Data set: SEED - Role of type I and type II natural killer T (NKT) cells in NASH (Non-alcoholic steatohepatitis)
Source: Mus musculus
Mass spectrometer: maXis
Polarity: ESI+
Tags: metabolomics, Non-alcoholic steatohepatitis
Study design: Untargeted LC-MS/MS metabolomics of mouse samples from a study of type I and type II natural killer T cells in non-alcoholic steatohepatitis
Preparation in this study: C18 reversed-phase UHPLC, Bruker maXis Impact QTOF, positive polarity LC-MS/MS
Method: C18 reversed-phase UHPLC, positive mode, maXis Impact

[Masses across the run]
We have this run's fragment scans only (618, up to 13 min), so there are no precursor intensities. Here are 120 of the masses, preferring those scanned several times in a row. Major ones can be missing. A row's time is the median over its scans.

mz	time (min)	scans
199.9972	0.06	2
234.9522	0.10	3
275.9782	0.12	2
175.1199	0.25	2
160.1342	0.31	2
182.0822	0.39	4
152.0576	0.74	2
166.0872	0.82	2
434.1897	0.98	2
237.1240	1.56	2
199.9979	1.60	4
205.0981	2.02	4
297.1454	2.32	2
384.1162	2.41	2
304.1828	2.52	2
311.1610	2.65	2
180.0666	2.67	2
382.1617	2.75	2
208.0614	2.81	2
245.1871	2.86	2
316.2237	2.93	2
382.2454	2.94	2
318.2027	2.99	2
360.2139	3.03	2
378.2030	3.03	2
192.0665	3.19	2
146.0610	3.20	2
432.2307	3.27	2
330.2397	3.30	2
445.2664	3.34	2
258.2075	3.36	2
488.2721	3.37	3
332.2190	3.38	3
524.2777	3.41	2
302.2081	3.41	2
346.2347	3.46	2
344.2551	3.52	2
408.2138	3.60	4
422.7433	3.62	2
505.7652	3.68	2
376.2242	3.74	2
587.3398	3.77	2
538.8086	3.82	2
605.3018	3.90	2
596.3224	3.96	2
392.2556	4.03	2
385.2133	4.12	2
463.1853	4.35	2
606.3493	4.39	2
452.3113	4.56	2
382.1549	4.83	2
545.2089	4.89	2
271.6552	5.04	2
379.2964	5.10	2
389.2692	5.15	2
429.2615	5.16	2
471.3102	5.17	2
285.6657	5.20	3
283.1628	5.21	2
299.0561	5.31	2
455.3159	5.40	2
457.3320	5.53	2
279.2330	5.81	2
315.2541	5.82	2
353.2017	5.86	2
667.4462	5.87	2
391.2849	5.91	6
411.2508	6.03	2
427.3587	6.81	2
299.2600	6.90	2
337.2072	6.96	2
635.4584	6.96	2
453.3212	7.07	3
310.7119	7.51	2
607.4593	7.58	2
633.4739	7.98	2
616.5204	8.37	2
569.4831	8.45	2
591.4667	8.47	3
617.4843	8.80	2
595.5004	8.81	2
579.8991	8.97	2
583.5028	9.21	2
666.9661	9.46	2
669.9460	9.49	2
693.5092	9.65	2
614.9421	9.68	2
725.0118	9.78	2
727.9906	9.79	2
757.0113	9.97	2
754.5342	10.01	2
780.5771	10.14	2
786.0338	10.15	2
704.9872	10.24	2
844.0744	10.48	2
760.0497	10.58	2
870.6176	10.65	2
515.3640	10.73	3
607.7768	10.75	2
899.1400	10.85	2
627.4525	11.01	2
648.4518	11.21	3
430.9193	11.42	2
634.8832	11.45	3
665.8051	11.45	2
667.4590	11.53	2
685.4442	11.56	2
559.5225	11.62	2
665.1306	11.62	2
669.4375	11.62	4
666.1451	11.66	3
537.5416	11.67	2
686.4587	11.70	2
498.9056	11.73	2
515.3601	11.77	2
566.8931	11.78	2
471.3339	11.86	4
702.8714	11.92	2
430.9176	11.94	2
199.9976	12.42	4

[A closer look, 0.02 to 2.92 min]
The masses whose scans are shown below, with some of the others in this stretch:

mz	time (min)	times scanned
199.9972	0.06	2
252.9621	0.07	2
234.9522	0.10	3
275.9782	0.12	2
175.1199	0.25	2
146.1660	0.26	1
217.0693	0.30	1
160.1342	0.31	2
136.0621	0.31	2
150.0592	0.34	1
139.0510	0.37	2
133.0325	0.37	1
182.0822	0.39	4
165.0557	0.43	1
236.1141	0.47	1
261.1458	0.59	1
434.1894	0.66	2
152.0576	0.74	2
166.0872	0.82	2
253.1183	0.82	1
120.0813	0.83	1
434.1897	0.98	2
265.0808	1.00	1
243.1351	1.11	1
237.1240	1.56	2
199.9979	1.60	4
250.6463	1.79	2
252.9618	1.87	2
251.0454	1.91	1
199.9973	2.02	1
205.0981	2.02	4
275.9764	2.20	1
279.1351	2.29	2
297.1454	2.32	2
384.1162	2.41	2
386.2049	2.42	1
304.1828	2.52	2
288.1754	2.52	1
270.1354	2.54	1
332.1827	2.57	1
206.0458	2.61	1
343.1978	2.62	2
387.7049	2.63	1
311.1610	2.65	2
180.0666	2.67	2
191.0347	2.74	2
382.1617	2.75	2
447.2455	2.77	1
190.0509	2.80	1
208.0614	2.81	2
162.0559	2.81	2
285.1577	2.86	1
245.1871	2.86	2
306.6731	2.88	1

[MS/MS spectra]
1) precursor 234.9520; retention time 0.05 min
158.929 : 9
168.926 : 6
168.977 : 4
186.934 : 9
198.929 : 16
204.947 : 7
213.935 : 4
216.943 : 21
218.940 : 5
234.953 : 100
Reads as inorganic or metal-containing ion.

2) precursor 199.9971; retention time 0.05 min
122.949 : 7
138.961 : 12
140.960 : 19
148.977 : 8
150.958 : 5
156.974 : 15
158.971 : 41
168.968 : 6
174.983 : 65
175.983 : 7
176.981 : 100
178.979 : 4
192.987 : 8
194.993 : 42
Reads as inorganic or metal-containing ion.

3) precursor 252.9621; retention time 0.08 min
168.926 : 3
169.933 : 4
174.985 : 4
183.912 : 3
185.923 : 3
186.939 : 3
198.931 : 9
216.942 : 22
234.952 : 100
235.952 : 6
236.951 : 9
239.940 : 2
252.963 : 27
Reads as inorganic or metal-containing ion.

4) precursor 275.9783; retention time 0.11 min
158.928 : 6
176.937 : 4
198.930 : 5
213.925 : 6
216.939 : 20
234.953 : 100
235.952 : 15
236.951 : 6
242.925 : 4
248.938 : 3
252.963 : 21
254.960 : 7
Reads as inorganic or metal-containing ion.

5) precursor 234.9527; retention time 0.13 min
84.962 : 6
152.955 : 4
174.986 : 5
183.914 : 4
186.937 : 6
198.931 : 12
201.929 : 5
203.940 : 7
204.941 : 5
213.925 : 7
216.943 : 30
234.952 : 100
Reads as inorganic or metal-containing ion.

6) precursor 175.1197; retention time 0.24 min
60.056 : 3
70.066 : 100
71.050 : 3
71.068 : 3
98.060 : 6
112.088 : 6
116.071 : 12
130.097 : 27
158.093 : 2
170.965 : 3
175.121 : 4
[M+H]+ of C6H14N4O2, probably Arginine, NC(N)=NCCCC(N)C(=O)O. Likely class: Carboxylic acids and derivatives.
Fragment ions: 175.121 precursor; 130.097 C5H12N3O+ loss of CH3NO; 116.071 C5H10NO2+ (piece *CCCC(N)C(=O)O); 112.088 C5H10N3+ loss of CH5NO2; 98.060 C5H8NO+ loss of CH7N3O; 70.066 C4H8N+
Possible structures for C6H14N4O2 [M+H]+ (probability): Arginine, NC(N)=NCCCC(N)C(=O)O 0.85; not listed 0.15

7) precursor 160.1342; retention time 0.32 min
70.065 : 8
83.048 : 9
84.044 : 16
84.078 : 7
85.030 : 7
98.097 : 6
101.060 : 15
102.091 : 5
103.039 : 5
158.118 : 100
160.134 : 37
Composition C8H18NO2+; not identified further.

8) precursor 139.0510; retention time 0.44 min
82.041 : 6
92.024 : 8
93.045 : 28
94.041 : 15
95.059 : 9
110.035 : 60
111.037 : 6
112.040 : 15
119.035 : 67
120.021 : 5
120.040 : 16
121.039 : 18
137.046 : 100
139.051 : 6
[M+H]+ of C6H6N2O2, probably Urocanic acid, O=C(O)C=Cc1cnc[nH]1. Some main peaks are unassigned, so the spectrum may be mixed.

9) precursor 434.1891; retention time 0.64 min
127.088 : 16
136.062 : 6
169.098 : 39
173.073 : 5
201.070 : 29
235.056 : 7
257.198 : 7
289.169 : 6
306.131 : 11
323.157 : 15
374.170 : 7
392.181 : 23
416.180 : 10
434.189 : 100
C17H32N5O4S2+; most likely C17H31N5O4S2 as [M+H]+. No structure assigned. This scan alone may not settle the call.
Fragment ions: 434.189 precursor; 416.180 C17H30N5O3S2+ loss of H2O; 392.181 C15H30N5O3S2+ loss of C2H2O; 374.170 C15H28N5O2S2+ loss of C2H4O2; 306.131 C12H24N3O2S2+; 257.198 C12H25N4O2+; 235.056 C11H11N2O2S+; 169.098 C8H13N2O2+; 127.088 C6H11N2O+

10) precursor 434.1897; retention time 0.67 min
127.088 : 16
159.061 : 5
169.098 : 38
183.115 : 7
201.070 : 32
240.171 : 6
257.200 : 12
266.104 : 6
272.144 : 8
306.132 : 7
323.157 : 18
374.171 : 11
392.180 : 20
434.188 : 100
C17H32N5O4S2+; most likely C17H31N5O4S2 as [M+H]+. No structure assigned.
Fragment ions: 434.188 precursor; 392.180 C15H30N5O3S2+ loss of C2H2O; 374.171 C15H28N5O2S2+ loss of C2H4O2; 306.132 C12H24N3O2S2+; 272.144 C12H22N3O2S+; 266.104 C14H20NS2+; 240.171 C12H22N3O2+; 183.115 C9H15N2O2+; 169.098 C8H13N2O2+; 127.088 C6H11N2O+

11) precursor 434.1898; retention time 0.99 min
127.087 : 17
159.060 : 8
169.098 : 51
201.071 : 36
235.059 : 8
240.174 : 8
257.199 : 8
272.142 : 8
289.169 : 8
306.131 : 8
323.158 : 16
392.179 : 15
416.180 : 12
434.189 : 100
C17H32N5O4S2+; most likely C17H31N5O4S2 as [M+H]+. No structure assigned.
Fragment ions: 434.189 precursor; 416.180 C17H30N5O3S2+ loss of H2O; 392.179 C15H30N5O3S2+ loss of C2H2O; 323.158 C12H27N4O2S2+; 306.131 C12H24N3O2S2+; 257.199 C12H25N4O2+; 169.098 C8H13N2O2+; 159.060 C6H11N2OS+; 127.087 C6H11N2O+

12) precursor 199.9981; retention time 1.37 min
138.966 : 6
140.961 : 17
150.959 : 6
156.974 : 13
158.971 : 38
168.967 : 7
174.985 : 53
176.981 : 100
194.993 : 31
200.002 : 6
Reads as inorganic or metal-containing ion.

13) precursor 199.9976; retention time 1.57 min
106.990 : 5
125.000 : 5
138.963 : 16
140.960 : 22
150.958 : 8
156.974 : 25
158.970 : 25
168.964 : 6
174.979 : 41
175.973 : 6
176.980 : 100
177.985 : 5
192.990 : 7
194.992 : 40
Reads as inorganic or metal-containing ion.

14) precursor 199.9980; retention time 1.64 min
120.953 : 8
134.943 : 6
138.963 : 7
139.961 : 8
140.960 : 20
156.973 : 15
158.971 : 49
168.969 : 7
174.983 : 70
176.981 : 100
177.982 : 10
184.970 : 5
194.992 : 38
Reads as inorganic or metal-containing ion.

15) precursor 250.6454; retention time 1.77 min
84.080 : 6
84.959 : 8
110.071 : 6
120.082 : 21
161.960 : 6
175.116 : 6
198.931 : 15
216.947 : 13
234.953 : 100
Reads as inorganic or metal-containing ion. This scan alone may not settle the call.

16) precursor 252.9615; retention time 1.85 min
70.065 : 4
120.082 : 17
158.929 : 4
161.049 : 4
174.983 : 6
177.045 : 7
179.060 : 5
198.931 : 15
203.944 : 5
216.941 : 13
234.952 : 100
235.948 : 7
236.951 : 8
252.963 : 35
Reads as inorganic or metal-containing ion.

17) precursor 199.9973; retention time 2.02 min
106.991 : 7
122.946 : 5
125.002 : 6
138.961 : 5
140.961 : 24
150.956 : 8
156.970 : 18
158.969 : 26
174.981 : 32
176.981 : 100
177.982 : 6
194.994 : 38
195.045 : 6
Reads as inorganic or metal-containing ion.

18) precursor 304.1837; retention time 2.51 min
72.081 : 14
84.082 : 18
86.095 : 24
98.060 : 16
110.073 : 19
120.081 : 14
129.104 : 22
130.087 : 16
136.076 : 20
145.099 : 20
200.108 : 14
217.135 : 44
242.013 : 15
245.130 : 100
Small ions: 120.081 C8H10N+, 84.082 C5H10N+, 72.081 C4H10N+. Often a marker: 84.082 (lysine or pipecolate immonium); isomers are possible. Formula: undetermined. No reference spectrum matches.

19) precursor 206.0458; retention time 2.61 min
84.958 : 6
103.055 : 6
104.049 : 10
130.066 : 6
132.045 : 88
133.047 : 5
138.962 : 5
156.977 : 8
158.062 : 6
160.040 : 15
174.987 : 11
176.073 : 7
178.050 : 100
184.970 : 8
Best ion formula, uncertain: C10H8NO4+. This scan alone may not settle the call.
Fragment ions: 178.050 C9H8NO3+ loss of CO; 160.040 C9H6NO2+ loss of CH2O2; 132.045 C8H6NO+ loss of C2H2O3; 103.055 C8H7+
Possible structures for C10H7NO4 [M+H]+ (probability): xanthurenic acid, O=C(O)c1cc(O)c2cccc(O)c2n1 0.13; 6-hydroxykynurenic acid, O=C(O)c1cc(=O)c2cc(O)ccc2[nH]1 0.03; 8-hydroperoxyquinoline-2-carboxylic acid, O=C(O)c1ccc2cccc(OO)c2n1 0.03; not listed 0.81

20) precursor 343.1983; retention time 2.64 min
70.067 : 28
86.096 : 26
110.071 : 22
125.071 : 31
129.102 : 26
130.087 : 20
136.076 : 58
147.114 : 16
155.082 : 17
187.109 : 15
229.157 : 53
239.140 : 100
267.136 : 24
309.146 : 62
C15H27N4O5+; most likely C15H26N4O5 as [M+H]+. No structure assigned.
Fragment ions: 267.136 C13H19N2O4+ loss of C2H8N2O; 239.140 C12H19N2O3+; 229.157 C11H21N2O3+; 187.109 C8H15N2O3+; 155.082 C7H11N2O2+; 147.114 C6H15N2O2+; 136.076 C8H10NO+; 130.087 C6H12NO2+; 129.102 C6H13N2O+; 125.071 C6H9N2O+; 86.096 C5H12N+; 70.067 C4H8N+

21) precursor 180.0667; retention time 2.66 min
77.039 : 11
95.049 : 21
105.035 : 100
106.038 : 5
Best ion formula, uncertain: C9H10NO3+. This scan alone may not settle the call. Some main peaks are unassigned, so the spectrum may be mixed.

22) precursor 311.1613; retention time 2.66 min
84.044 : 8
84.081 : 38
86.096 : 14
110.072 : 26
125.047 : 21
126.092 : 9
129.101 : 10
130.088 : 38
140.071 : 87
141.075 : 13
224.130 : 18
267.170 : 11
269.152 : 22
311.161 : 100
Best ion formula, uncertain: C15H23N2O5+.
Fragment ions: 311.161 precursor; 269.152 C13H21N2O4+ loss of C2H2O; 267.170 C14H23N2O3+ loss of CO2; 224.130 C12H18NO3+ loss of C3H5NO2; 140.071 C7H10NO2+; 130.088 C6H12NO2+; 126.092 C7H12NO+; 84.081 C5H10N+; 84.044 C4H6NO+

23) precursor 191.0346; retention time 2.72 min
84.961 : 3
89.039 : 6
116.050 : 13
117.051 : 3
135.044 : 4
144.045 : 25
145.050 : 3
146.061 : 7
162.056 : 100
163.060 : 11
Best ion formula, uncertain: C10H7O4+. Another ion of the same compound would help confirm this. Some main peaks are unassigned, so the spectrum may be mixed.

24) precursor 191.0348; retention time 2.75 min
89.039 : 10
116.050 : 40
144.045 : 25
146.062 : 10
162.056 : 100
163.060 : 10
Composition C10H7O4+; not identified further. Another ion of the same compound would help confirm this. Some main peaks are unassigned, so the spectrum may be mixed.

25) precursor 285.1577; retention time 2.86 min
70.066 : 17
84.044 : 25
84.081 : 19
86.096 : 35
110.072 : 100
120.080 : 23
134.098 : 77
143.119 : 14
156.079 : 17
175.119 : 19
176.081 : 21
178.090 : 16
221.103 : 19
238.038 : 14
Small ions: 143.119 C7H15N2O+, 134.098 C9H12N+, 86.096 C5H12N+, 84.081 C5H10N+, 70.066 C4H8N+. Often a marker: 86.096 (leucine or isoleucine immonium), 84.081 (lysine or pipecolate immonium), 70.066 (proline immonium); isomers are possible. Tentative formulas, best first: C12H21N4O4+ 0.08. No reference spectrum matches.

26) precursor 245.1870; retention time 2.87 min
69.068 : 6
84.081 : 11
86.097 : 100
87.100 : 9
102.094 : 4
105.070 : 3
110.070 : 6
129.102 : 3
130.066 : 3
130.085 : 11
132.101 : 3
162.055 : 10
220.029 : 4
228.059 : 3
C12H25N2O3+; most likely C12H24N2O3 as [M+H]+. No structure assigned.
Fragment ions: 86.097 C5H12N+; 84.081 C5H10N+
Possible structures for C12H24N2O3 [M+H]+ (probability): Isoleucylisoleucine, CCC(C)C(N)C(=O)NC(C(=O)O)C(C)CC 0.11; H-Leu-Ile-OH, CCC(C)C(NC(=O)C(N)CC(C)C)C(=O)O 0.04; not listed 0.85

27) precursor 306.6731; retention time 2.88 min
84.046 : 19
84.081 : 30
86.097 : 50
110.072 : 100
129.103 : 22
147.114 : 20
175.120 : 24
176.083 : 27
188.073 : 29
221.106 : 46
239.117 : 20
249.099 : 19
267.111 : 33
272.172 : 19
Small ions: 86.097 C5H12N+, 84.081 C5H10N+, 84.046 C4H6NO+. Often a marker: 86.097 (leucine or isoleucine immonium), 84.081 (lysine or pipecolate immonium), 84.046 (glutamate or glutamine fragment); isomers are possible. Formula: undetermined. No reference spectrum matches.

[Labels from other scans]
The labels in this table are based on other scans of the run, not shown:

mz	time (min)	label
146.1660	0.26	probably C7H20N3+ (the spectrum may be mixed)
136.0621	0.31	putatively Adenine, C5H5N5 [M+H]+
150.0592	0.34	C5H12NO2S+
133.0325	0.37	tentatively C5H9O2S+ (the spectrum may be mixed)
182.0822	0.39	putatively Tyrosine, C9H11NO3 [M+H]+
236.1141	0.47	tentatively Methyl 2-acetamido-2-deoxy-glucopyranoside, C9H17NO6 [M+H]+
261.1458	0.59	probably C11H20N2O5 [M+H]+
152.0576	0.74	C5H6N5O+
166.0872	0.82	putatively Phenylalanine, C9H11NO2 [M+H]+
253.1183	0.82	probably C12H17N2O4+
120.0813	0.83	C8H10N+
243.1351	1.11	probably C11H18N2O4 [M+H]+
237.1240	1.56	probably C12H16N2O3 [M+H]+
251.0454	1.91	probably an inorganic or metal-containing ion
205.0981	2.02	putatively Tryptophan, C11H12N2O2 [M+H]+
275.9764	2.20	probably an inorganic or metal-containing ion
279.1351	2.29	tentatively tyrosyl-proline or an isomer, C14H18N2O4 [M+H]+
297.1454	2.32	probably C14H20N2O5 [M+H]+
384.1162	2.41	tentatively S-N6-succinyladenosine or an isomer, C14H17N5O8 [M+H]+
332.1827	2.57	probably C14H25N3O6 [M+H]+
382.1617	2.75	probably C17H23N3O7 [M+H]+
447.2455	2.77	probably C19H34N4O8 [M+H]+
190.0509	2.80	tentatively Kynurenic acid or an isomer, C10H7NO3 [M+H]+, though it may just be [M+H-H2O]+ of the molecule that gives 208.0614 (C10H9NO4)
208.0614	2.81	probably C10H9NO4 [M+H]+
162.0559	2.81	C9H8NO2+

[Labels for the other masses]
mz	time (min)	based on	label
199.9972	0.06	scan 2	probably an inorganic or metal-containing ion
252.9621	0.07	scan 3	probably an inorganic or metal-containing ion
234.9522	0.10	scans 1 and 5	probably an inorganic or metal-containing ion
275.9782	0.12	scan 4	probably an inorganic or metal-containing ion
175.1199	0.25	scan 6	likely Arginine, C6H14N4O2 [M+H]+
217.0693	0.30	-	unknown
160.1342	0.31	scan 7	probably C8H18NO2+
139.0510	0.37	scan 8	likely Urocanic acid, C6H6N2O2 [M+H]+ (the spectrum may be mixed)
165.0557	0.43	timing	probably [M+H-NH3]+ of the molecule that gives 182.0822 (putatively Tyrosine)
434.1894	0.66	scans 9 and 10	probably C17H31N5O4S2 [M+H]+
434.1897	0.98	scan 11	probably C17H31N5O4S2 [M+H]+
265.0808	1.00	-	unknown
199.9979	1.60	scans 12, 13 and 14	probably an inorganic or metal-containing ion
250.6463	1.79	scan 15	probably an inorganic or metal-containing ion
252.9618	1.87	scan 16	probably an inorganic or metal-containing ion
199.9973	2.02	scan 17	probably an inorganic or metal-containing ion
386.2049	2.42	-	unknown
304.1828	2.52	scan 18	unknown
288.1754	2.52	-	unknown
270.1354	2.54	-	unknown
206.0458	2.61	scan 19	tentatively C10H8NO4+
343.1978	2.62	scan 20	probably C15H26N4O5 [M+H]+
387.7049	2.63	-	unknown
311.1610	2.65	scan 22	tentatively C15H23N2O5+
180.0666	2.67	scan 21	tentatively C9H10NO3+ (the spectrum may be mixed)
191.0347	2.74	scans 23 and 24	tentatively C10H7O4+ (the spectrum may be mixed)
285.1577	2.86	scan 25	unknown
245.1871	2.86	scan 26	probably C12H24N2O3 [M+H]+
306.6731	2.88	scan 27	unknown

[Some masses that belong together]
- At 0.39 min, 2 masses probably come from one molecule, putatively Tyrosine (C9H11NO3): 182.0822 [M+H]+ and 165.0557 [M+H-NH3]+.